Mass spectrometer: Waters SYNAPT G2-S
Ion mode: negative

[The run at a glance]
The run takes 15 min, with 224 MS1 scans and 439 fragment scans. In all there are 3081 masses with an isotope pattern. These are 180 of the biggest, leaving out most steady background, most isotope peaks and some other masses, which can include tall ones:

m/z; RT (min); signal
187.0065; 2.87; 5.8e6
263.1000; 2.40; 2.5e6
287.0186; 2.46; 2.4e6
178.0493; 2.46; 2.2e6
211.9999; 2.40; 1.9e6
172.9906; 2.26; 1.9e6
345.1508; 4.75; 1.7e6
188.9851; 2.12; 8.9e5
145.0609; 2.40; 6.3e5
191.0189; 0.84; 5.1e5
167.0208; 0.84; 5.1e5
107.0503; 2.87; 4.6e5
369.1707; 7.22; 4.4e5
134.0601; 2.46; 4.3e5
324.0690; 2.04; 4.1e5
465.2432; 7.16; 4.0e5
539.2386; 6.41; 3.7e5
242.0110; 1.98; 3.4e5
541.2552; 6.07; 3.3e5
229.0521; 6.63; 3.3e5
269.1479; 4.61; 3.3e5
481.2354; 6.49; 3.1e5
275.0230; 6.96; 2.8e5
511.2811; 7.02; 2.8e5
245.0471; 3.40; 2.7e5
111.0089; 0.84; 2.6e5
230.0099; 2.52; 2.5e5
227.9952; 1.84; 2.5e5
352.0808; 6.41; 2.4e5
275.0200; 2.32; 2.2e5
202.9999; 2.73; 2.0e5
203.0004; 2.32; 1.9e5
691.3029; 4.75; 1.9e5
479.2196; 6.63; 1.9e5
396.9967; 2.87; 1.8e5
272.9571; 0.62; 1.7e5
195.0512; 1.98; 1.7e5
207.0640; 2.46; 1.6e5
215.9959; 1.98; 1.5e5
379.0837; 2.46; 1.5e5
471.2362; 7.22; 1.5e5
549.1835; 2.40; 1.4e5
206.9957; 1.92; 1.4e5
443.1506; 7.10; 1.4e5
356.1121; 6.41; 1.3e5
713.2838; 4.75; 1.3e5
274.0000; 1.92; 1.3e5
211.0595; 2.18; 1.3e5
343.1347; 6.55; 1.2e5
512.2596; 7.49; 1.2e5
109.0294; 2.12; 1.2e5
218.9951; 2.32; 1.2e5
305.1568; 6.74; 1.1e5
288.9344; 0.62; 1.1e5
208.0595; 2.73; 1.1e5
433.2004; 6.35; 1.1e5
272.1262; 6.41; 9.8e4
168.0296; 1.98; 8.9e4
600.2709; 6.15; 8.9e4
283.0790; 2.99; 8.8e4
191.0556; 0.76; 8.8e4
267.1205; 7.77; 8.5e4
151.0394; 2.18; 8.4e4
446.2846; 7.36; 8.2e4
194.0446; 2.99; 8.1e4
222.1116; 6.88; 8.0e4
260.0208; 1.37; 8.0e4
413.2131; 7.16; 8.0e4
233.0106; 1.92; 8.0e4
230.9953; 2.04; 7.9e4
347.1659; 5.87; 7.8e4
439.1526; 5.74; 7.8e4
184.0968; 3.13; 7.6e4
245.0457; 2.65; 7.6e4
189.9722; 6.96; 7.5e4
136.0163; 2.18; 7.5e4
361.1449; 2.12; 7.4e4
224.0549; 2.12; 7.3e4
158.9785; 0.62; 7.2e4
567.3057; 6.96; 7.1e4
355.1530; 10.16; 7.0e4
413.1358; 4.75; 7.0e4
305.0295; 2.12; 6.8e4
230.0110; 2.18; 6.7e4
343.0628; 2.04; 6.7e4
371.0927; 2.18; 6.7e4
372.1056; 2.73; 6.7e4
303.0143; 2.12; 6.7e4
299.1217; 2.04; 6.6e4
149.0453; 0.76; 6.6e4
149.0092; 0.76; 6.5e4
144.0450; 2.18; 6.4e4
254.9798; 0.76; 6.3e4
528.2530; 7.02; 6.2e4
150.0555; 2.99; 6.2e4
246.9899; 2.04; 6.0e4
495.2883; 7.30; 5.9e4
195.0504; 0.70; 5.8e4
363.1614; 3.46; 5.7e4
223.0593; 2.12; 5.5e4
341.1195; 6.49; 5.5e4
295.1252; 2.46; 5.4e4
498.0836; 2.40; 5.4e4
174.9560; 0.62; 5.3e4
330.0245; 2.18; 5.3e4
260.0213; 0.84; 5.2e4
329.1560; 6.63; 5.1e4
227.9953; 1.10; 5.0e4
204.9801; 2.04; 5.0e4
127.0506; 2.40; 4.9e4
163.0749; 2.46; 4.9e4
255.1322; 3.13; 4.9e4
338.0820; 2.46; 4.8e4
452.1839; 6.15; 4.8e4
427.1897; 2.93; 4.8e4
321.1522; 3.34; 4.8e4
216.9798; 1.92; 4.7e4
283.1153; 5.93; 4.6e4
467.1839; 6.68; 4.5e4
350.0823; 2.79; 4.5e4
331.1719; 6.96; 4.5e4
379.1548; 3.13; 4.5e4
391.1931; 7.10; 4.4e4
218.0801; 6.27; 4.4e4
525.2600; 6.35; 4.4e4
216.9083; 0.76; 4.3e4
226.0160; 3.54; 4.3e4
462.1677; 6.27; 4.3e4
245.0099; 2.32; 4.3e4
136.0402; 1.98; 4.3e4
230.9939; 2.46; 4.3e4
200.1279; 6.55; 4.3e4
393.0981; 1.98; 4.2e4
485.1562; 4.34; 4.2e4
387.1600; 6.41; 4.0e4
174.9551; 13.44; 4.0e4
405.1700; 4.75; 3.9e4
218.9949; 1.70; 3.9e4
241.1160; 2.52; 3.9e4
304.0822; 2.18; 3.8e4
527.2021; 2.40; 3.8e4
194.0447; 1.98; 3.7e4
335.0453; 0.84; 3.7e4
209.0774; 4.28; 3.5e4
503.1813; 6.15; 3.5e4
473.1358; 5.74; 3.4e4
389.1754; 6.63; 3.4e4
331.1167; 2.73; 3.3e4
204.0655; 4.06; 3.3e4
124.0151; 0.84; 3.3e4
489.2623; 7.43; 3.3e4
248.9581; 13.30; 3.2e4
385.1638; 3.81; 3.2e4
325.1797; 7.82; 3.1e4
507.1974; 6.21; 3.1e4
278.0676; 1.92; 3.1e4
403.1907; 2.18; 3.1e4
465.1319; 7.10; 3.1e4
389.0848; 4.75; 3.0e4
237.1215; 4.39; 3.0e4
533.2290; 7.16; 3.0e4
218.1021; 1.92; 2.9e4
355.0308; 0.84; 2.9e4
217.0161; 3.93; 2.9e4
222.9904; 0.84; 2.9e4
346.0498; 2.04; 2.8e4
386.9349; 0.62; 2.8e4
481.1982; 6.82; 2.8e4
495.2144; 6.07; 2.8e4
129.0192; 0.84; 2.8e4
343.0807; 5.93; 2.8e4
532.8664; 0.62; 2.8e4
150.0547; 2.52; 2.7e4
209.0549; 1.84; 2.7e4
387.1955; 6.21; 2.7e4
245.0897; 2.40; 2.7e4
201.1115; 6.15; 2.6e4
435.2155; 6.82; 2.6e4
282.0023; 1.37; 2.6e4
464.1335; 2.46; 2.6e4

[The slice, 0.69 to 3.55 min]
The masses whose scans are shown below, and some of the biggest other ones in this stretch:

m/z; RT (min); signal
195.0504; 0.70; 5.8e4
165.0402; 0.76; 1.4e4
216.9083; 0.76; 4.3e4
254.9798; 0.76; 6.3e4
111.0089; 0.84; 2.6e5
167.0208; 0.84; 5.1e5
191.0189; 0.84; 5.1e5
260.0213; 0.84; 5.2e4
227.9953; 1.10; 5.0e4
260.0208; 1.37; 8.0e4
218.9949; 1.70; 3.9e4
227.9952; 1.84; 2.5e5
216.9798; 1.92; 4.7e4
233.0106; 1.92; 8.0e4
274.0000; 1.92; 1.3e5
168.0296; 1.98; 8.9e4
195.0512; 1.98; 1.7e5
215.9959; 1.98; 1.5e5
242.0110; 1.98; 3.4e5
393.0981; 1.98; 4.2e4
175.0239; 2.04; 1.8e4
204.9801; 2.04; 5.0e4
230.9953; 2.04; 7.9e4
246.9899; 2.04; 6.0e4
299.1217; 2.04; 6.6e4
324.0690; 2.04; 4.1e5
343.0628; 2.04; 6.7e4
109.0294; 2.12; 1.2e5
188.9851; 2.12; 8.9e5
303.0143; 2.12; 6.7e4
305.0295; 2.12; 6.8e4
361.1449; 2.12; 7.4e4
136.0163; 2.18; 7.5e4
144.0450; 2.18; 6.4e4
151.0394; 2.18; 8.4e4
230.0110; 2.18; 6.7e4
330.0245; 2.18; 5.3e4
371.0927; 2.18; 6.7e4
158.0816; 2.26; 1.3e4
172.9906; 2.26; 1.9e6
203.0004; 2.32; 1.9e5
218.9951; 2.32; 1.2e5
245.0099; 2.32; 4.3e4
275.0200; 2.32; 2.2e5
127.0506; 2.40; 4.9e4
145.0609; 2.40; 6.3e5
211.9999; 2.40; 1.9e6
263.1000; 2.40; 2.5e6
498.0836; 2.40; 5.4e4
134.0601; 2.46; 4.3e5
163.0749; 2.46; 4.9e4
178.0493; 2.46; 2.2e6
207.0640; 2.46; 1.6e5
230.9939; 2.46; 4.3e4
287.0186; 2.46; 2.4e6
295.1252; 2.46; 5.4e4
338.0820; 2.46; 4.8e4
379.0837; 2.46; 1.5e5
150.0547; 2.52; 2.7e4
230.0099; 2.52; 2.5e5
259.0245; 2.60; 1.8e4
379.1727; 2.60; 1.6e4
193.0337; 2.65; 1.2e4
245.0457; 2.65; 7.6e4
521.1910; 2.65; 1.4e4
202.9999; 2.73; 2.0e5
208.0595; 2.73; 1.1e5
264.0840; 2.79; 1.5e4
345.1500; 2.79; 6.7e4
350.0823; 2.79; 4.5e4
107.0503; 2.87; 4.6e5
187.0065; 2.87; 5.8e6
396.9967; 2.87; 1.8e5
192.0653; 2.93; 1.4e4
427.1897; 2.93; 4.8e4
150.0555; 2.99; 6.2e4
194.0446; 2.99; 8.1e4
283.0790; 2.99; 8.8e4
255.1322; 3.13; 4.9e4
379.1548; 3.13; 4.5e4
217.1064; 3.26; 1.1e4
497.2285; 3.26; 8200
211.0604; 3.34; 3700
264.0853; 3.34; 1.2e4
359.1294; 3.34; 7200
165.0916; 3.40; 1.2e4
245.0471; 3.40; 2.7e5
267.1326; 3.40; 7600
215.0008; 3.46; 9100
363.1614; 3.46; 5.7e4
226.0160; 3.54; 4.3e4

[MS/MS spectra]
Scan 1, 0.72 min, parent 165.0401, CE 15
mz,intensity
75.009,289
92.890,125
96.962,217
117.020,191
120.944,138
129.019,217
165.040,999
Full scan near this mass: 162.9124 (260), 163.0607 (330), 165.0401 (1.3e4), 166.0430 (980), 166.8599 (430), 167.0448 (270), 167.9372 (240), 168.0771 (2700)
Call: C5H9O6-; most likely C5H10O6 as [M-H]-. No structure assigned. Estimated probability 0.95.
Peaks:
75.009 C2H3O3- (loss of C3H6O3)
117.020 C4H5O4- (loss of CH4O2)
129.019 C5H5O4- (loss of 2 H2O)
165.040 C5H9O6- (precursor)
Candidates, with the chance of each:
Xylonic acid, O=C(O)C(O)C(O)C(O)CO as [M-H]-: 0.45
2,3,5,5-tetrahydroxypentanoic acid, O=C(O)C(O)C(O)CC(O)O as [M-H]-: 0.05
Erythrulose, O=C(CO)C(O)CO as [M+HCOO]-: 0.04
other: 0.46

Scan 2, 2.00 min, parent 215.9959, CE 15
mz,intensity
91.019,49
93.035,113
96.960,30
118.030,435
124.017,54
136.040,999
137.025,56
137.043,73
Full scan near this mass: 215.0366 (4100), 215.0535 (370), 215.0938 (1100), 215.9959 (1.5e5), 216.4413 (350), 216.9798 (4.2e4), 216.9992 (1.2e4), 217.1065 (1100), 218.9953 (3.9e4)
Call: Neutral losses: SO3 to 136.040. Formula candidates: C7H6NO5S-, score 0.88. Top candidate: [M-H]- of C7H7NO5S. If C7H6NO5S-: fragment formulas: 137.025 C7H5O3-, 136.040 C7H6NO2-, 118.030 C7H4NO-, 93.035 C6H5O-. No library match.

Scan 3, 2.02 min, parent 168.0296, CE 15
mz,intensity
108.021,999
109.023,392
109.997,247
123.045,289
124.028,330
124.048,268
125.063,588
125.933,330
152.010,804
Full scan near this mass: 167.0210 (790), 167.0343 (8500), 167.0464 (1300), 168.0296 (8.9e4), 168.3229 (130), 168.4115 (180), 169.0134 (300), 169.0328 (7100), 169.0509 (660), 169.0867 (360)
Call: C7H6NO4-; most likely C7H7NO4 as [M-H]-. No structure assigned. Some main peaks are unassigned, so the spectrum may be mixed.

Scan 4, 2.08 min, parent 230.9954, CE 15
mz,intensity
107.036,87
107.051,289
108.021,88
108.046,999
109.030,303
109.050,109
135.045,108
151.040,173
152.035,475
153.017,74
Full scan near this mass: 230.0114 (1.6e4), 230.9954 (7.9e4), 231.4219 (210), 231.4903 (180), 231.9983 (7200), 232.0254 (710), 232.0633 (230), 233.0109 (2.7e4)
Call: C8H7O6S-; most likely C8H8O6S as [M-H]-. No structure assigned. Some main peaks are unassigned, so the spectrum may be mixed.

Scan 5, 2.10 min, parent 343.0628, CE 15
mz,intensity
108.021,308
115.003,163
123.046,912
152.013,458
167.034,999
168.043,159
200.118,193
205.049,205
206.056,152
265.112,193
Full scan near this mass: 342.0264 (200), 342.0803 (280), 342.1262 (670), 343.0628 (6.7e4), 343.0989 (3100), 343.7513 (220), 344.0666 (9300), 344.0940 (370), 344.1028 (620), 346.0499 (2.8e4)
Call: Formula candidates: C12H16N4O4PS-, score 0.11. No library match.

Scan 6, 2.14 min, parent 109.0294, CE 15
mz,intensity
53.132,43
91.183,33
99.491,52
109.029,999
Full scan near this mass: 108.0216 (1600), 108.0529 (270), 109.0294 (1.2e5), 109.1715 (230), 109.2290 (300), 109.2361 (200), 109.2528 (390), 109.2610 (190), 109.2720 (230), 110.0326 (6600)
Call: Best ion formula, uncertain: C6H5O2-. May be an in-source fragment.

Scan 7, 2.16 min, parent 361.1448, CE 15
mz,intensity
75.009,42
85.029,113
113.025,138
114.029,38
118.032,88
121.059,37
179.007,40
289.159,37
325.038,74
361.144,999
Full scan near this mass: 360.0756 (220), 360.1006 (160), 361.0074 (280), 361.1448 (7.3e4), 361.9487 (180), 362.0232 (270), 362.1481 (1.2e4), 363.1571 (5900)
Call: Formula: undetermined. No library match.

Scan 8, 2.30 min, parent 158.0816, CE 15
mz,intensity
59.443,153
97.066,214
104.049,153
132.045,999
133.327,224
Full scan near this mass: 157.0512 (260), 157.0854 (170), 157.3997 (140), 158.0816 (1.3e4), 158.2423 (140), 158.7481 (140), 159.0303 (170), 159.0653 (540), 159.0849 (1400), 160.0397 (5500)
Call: Best ion formula, uncertain: C7H12NO3-. A better scan would help confirm this. Some main peaks are unassigned, so the spectrum may be mixed.

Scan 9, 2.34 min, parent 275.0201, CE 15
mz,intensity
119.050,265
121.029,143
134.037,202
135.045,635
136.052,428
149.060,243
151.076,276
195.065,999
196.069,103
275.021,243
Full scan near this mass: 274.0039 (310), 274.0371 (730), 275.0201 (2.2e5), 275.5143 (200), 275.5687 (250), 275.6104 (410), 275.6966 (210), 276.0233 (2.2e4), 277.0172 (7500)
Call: [M-H]- of C10H12O7S; probably Dihydro-ferulic acid sulfate, COc1cc(CCC(=O)O)ccc1OS(=O)(=O)O or a near isomer. Estimated probability 0.71. Class: Phenylpropanoic acids.
Peaks:
119.050 C8H7O-
121.029 C7H5O2-
135.045 C8H7O2-
149.060 C9H9O2-
151.076 C9H11O2-
195.065 C10H11O4- (loss of SO3)
275.021 C10H11O7S- (precursor)
Candidates for C10H12O7S [M-H]-, with the chance of each:
Dihydro-ferulic acid sulfate, COc1cc(CCC(=O)O)ccc1OS(=O)(=O)O: 0.24
COc1ccc(CCC(=O)O)cc1OS(=O)(=O)O: 0.09
other: 0.67

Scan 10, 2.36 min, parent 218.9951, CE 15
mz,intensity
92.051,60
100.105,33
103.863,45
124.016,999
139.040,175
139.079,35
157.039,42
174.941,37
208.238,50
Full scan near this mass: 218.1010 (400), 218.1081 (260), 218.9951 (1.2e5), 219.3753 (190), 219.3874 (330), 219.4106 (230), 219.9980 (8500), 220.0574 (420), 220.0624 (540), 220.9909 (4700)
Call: The ion is C7H7O6S-. A better scan would help confirm this. Estimated probability 0.98.
Peaks:
139.040 C7H7O3- (loss of SO3)

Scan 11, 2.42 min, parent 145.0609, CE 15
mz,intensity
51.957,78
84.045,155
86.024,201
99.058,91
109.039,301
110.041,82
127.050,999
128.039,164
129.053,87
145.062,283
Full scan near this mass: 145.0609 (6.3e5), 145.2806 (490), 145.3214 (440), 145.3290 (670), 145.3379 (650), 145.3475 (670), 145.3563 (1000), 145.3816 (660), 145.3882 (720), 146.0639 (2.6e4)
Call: The ion is C5H9N2O3-. Estimated probability 1.00.
Peaks:
84.045 C4H6NO- (loss of CH3NO2)
86.024 C3H4NO2- (loss of C2H5NO)
99.058 C4H7N2O- (loss of CH2O2)
127.050 C5H7N2O2- (loss of H2O)
145.062 C5H9N2O3- (precursor)

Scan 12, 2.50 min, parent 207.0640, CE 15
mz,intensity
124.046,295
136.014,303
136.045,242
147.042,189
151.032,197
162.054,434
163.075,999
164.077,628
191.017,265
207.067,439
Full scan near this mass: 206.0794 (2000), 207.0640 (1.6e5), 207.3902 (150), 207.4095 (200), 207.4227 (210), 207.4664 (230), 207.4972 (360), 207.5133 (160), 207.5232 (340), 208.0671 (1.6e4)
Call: Neutral losses: CO2 to 163.075, C2H4O2 to 147.042. Formula: undetermined. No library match.

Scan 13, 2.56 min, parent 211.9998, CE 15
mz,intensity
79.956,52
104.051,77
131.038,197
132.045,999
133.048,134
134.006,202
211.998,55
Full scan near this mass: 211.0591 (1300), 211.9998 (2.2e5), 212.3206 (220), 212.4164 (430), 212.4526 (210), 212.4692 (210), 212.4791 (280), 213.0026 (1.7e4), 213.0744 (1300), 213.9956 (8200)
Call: [M-H]- of C8H7NO4S; best candidate, uncertain: Indoxyl sulfate, O=S(=O)(O)Oc1c[nH]c2ccccc12. Estimated probability 0.55.
Peaks:
104.051 C7H6N-
132.045 C8H6NO- (loss of SO3)
134.006 C7H4NS- (loss of CH2O4)
Candidates for C8H7NO4S [M-H]-, with the chance of each:
Indoxyl sulfate, O=S(=O)(O)Oc1c[nH]c2ccccc12: 0.55
other: 0.45

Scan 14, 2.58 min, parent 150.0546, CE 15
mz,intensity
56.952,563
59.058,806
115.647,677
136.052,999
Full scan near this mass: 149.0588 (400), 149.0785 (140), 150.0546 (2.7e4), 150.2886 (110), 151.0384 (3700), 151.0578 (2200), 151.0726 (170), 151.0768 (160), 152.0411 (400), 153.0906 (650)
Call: The ion is C8H8NO2-. May be an in-source fragment. Some main peaks are unassigned, so the spectrum may be mixed.

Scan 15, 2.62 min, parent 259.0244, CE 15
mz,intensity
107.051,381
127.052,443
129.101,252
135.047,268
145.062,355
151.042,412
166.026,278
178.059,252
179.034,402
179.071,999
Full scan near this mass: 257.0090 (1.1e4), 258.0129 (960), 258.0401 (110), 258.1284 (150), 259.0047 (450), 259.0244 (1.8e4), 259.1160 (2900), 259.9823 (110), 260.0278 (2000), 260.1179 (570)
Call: Formula: undetermined. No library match.

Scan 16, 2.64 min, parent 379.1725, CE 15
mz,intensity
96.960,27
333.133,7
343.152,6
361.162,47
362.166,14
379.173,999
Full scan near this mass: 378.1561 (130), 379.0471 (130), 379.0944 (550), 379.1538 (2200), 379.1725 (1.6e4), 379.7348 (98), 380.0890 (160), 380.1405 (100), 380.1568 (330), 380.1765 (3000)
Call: Neutral losses: H2O to 361.162, 2 H2O to 343.152, C2H6O to 333.133. Formula candidates: C17H32O5PS-, score 0.15. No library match.

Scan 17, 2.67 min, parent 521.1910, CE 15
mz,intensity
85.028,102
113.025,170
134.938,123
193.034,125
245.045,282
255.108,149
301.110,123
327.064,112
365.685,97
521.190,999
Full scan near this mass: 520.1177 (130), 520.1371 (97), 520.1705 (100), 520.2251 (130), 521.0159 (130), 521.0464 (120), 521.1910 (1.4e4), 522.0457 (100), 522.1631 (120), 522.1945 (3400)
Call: Formula: undetermined. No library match.

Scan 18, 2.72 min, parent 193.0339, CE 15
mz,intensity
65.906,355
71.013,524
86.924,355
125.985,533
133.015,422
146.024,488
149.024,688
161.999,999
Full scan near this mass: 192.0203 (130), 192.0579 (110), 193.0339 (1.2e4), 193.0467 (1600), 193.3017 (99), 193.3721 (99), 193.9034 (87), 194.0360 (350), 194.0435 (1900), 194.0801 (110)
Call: The ion is C6H9O7-. A better scan would help confirm this. Some main peaks are unassigned, so the spectrum may be mixed.

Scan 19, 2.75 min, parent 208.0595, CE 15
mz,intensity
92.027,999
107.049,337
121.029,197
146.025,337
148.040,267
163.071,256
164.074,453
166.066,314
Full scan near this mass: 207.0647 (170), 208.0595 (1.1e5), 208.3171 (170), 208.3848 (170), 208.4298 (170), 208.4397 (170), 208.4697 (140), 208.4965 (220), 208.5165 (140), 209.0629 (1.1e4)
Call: The ion is C10H10NO4-. Estimated probability 1.00.
Peaks:
107.049 C7H7O-
121.029 C7H5O2- (loss of C3H5NO2)
148.040 C8H6NO2- (loss of C2H4O2)

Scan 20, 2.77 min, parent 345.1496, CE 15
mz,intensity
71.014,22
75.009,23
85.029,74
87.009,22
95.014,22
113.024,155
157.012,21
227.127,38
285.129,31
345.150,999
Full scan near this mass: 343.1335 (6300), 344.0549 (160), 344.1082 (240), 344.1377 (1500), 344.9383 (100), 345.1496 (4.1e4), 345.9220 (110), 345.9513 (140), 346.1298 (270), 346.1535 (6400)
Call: Neutral losses: C2H4O2 to 285.129. Formula: undetermined. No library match.

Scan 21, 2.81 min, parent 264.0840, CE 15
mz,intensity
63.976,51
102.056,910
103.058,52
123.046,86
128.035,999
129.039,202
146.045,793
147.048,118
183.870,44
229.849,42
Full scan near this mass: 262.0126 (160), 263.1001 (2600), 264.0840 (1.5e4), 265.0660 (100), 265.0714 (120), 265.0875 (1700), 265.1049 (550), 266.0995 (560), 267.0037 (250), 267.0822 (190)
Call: Formula: undetermined. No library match.

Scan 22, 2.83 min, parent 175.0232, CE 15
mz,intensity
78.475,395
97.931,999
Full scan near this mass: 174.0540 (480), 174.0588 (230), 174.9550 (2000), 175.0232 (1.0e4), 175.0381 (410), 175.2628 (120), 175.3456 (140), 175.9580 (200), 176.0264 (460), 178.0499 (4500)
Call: Best ion formula, uncertain: C6H7O6-. Another ion of the same compound would help confirm this. Some main peaks are unassigned, so the spectrum may be mixed.

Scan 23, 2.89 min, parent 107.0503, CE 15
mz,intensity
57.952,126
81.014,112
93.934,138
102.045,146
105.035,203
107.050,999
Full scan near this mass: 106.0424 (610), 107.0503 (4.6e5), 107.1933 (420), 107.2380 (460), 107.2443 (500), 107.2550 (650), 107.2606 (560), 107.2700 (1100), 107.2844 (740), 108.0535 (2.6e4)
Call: The ion is C7H7O-.

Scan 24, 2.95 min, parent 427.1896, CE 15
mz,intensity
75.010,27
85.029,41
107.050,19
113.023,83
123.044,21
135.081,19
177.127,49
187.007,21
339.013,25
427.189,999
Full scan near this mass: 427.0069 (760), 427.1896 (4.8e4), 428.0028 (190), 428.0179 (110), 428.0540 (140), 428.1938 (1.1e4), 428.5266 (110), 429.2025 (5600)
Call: Formula candidates: C22H28N4O3P-, score 0.08. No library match.

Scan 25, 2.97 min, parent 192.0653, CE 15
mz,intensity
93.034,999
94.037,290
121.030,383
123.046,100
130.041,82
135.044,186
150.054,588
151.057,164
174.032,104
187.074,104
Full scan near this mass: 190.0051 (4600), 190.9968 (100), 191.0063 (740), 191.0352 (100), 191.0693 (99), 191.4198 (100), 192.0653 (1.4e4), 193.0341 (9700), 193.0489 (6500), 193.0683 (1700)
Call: Best ion formula, uncertain: C10H10NO3-. Estimated probability 0.63.
Peaks:
93.034 C6H5O- (loss of C4H5NO2)
121.030 C7H5O2- (loss of C3H5NO)
123.046 C7H7O2- (loss of C3H3NO)
135.044 C8H7O2- (loss of C2H3NO)
Candidates for C10H11NO3 [M-H]-, with the chance of each:
N-[(E)-2-(2,5-dihydroxyphenyl)ethenyl]acetamide, CC(=O)NC=Cc1cc(O)ccc1O: 0.17
2-hydroxy-N-(2-hydroxyprop-2-enyl)benzamide, C=C(O)CNC(=O)c1ccccc1O: 0.07
other: 0.76

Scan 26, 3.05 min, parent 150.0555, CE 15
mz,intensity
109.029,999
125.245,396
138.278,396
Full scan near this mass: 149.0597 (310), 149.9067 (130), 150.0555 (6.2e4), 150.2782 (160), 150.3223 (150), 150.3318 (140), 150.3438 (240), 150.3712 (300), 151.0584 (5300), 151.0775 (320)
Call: C8H8NO2-; most likely C8H9NO2 as [M-H]-. No structure assigned. A better scan would help confirm this. Estimated probability 0.80.
Peaks:
109.029 C6H5O2- (loss of C2H3N)

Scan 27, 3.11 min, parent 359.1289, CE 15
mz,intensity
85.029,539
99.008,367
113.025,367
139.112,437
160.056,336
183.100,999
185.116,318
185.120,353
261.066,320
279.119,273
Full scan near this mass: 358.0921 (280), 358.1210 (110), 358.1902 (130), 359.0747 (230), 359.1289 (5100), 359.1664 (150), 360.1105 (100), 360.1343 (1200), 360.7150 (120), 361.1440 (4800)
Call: Formula: undetermined. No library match.

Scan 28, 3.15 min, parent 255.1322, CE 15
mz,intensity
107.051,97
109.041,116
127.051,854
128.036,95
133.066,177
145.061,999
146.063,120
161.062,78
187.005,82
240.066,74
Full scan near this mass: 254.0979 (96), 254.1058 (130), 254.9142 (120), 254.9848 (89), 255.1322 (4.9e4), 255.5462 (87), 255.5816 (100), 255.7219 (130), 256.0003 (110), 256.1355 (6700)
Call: Best ion formula, uncertain: C12H19N2O4-. Estimated probability 0.83.
Peaks:
107.051 C7H7O-
109.041 C5H5N2O-
127.051 C5H7N2O2-
128.036 C5H6NO3-
133.066 C9H9O-
145.061 C5H9N2O3-
161.062 C10H9O2-
Candidates for C12H20N2O4 [M-H]-, with the chance of each:
5-amino-2-(hept-3-enoylamino)-5-oxopentanoic acid, CCCC=CCC(=O)NC(CCC(N)=O)C(=O)O (in silico): 0.06
N(2)-[(2E)-3-methylhex-2-enoyl]-glutamine, CCCC(C)=CC(=O)NC(CCC(N)=O)C(=O)O: 0.06
other: 0.88

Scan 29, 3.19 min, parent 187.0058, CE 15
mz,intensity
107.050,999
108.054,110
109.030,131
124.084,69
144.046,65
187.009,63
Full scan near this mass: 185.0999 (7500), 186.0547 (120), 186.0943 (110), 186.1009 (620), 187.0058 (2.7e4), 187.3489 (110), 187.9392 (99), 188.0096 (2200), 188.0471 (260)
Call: Likely p-Cresol sulfate, Cc1ccc(OS(=O)(=O)O)cc1 (C7H8O4S, [M-H]-). Estimated probability 0.83. Class: Organic sulfuric acids and derivatives.
Peaks:
107.050 C7H7O- (piece *Oc1ccc(C)cc1)
109.030 C6H5O2- (loss of CH2O2S)
187.009 C7H7O4S- (precursor)
Candidates for C7H8O4S [M-H]-, with the chance of each:
p-Cresol sulfate, Cc1ccc(OS(=O)(=O)O)cc1: 0.83
other: 0.17

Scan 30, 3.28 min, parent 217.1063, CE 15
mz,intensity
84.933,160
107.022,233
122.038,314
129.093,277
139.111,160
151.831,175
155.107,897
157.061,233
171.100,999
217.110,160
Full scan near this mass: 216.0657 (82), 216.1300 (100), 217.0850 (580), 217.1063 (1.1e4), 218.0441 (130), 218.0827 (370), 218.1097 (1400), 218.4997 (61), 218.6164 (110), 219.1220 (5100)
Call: The ion is C10H17O5-. A better scan would help confirm this.

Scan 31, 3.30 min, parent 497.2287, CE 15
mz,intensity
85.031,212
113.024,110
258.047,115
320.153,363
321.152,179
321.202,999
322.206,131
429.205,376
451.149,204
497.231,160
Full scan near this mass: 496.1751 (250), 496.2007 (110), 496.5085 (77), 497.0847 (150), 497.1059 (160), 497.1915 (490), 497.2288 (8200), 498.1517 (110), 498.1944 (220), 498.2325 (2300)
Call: Best ion formula, uncertain: C27H33N2O7-. Estimated probability 0.57.
Peaks:
85.031 C4H5O2-
113.024 C5H5O3-
321.152 C21H21O3-
429.205 C23H29N2O6- (loss of C4H4O)
497.231 C27H33N2O7- (precursor)

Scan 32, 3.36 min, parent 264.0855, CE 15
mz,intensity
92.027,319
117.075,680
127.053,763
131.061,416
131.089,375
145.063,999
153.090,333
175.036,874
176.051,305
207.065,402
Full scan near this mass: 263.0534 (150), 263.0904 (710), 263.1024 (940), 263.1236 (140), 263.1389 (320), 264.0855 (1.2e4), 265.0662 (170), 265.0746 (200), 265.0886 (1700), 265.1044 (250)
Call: Best ion formula, uncertain: C13H14NO5-. A better scan would help confirm this. Some main peaks are unassigned, so the spectrum may be mixed.

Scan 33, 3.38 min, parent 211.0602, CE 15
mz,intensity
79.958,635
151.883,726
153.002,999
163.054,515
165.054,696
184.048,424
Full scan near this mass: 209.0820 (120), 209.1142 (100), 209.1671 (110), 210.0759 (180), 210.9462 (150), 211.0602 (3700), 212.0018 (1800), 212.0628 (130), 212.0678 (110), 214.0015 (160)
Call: Best ion formula, uncertain: C10H11O5-. A better scan would help confirm this. Some main peaks are unassigned, so the spectrum may be mixed.

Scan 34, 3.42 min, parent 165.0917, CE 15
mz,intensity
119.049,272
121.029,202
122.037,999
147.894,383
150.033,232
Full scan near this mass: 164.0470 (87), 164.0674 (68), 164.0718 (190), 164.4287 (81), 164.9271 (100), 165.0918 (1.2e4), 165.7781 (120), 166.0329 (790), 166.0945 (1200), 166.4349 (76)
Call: C10H13O2-; most likely C10H14O2 as [M-H]-. No structure assigned. Estimated probability 0.92.
Peaks:
119.049 C8H7O- (loss of C2H6O)
121.029 C7H5O2- (loss of C3H8)
Candidates for C10H14O2 [M-H]-, with the chance of each:
4-Butylresorcinol, CCCCc1ccc(O)cc1O: 0.32
4-butyl-5-hydroxycyclohexa-2,4-dien-1-one, CCCCC1=C(O)CC(=O)C=C1: 0.03
other: 0.65

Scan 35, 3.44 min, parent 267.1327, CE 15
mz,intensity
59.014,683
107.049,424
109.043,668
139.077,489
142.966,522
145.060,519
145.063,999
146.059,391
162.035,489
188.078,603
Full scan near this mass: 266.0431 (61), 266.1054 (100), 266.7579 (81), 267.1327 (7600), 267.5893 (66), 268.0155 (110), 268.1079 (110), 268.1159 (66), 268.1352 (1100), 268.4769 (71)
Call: Best ion formula, uncertain: C13H19N2O4-. A better scan would help confirm this. Some main peaks are unassigned, so the spectrum may be mixed.

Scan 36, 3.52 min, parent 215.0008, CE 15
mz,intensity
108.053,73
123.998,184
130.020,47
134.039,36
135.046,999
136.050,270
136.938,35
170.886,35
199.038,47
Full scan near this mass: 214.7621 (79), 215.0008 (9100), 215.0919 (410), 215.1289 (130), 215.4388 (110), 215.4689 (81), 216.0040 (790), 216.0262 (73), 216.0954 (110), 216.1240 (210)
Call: C8H7O5S-; most likely C8H8O5S as [M-H]-. No structure assigned. A better scan would help confirm this. Estimated probability 0.93.
Peaks:
135.046 C8H7O2- (loss of SO3)
Candidates for C8H8O5S [M-H]-, with the chance of each:
(5-ethenyl-2-hydroxyphenyl)oxidanesulfonic acid, C=Cc1ccc(O)c(OS(=O)(=O)O)c1: 0.19
(4-ethenyl-2-hydroxyphenyl) hydrogen sulfate, C=Cc1ccc(OS(=O)(=O)O)c(O)c1 (in silico): 0.04
other: 0.77

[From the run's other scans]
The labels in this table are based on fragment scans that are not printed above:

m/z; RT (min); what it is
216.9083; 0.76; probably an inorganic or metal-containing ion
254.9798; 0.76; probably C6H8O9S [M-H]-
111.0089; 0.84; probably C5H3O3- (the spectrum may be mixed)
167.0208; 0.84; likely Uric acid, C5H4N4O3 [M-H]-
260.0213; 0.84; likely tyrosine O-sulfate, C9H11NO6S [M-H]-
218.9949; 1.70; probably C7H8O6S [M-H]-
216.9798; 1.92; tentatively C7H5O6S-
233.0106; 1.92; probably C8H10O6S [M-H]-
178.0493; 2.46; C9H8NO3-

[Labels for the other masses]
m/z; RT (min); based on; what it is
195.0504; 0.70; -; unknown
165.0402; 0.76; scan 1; probably C5H10O6 [M-H]-
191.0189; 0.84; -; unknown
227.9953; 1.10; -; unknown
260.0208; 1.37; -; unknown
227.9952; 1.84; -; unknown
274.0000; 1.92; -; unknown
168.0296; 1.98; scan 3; probably C7H7NO4 [M-H]- (the spectrum may be mixed)
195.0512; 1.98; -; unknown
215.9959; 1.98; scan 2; unknown
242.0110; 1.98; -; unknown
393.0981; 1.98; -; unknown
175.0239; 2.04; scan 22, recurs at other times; tentatively C6H7O6- (the spectrum may be mixed) (perhaps background, or a peak's tail)
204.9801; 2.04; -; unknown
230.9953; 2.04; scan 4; probably C8H8O6S [M-H]- (the spectrum may be mixed)
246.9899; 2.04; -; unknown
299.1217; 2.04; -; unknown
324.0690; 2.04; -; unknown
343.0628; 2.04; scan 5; unknown
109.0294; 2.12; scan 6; tentatively C6H5O2-
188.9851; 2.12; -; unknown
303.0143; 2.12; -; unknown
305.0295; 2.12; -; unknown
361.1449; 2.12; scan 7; unknown
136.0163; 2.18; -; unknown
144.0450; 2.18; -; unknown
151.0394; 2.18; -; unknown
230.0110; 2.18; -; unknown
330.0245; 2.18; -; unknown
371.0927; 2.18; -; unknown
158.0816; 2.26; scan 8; tentatively C7H12NO3- (the spectrum may be mixed)
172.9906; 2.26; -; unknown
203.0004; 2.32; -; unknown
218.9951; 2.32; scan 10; probably C7H7O6S-
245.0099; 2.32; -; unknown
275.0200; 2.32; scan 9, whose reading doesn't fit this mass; unknown
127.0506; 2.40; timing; probably an in-source fragment of the molecule that gives 145.0609 (C5H9N2O3-)
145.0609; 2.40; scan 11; C5H9N2O3-
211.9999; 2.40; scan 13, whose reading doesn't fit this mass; unknown
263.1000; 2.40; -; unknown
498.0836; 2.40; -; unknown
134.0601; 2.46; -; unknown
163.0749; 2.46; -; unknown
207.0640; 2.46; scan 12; unknown
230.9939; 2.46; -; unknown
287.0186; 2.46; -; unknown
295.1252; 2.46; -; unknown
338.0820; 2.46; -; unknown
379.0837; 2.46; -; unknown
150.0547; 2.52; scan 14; probably C8H8NO2- (the spectrum may be mixed)
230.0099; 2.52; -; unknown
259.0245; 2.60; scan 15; unknown
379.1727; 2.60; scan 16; unknown
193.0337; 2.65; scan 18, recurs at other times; probably C6H9O7- (the spectrum may be mixed) (perhaps background, or a peak's tail)
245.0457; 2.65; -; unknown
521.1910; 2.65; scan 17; unknown
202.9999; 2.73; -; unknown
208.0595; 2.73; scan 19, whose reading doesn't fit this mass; unknown
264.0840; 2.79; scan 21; unknown
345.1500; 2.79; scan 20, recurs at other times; unknown (perhaps background, or a peak's tail)
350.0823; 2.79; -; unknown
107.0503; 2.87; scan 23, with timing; C7H7O-, probably an in-source fragment of the molecule that gives 187.0065 (likely p-Cresol sulfate)
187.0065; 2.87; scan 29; likely p-Cresol sulfate, C7H8O4S [M-H]-
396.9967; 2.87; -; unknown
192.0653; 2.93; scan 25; tentatively C10H10NO3-
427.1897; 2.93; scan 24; unknown
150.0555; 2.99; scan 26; probably C8H9NO2 [M-H]-
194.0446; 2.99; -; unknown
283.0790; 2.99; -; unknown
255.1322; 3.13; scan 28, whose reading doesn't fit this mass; unknown
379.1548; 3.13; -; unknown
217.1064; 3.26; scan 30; probably C10H17O5-
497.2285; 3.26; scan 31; tentatively C27H33N2O7-
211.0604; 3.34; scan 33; tentatively C10H11O5- (the spectrum may be mixed)
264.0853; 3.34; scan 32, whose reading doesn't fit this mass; unknown
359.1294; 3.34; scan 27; unknown
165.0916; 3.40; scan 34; probably C10H14O2 [M-H]-
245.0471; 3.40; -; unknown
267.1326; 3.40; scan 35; tentatively C13H19N2O4- (the spectrum may be mixed)
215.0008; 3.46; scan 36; probably C8H8O5S [M-H]-
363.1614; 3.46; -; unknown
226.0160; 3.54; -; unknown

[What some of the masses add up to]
- At 2.87 min, 2 masses probably come from one molecule, likely p-Cresol sulfate (C7H8O4S): 187.0065 [M-H]- and 107.0503 fragment.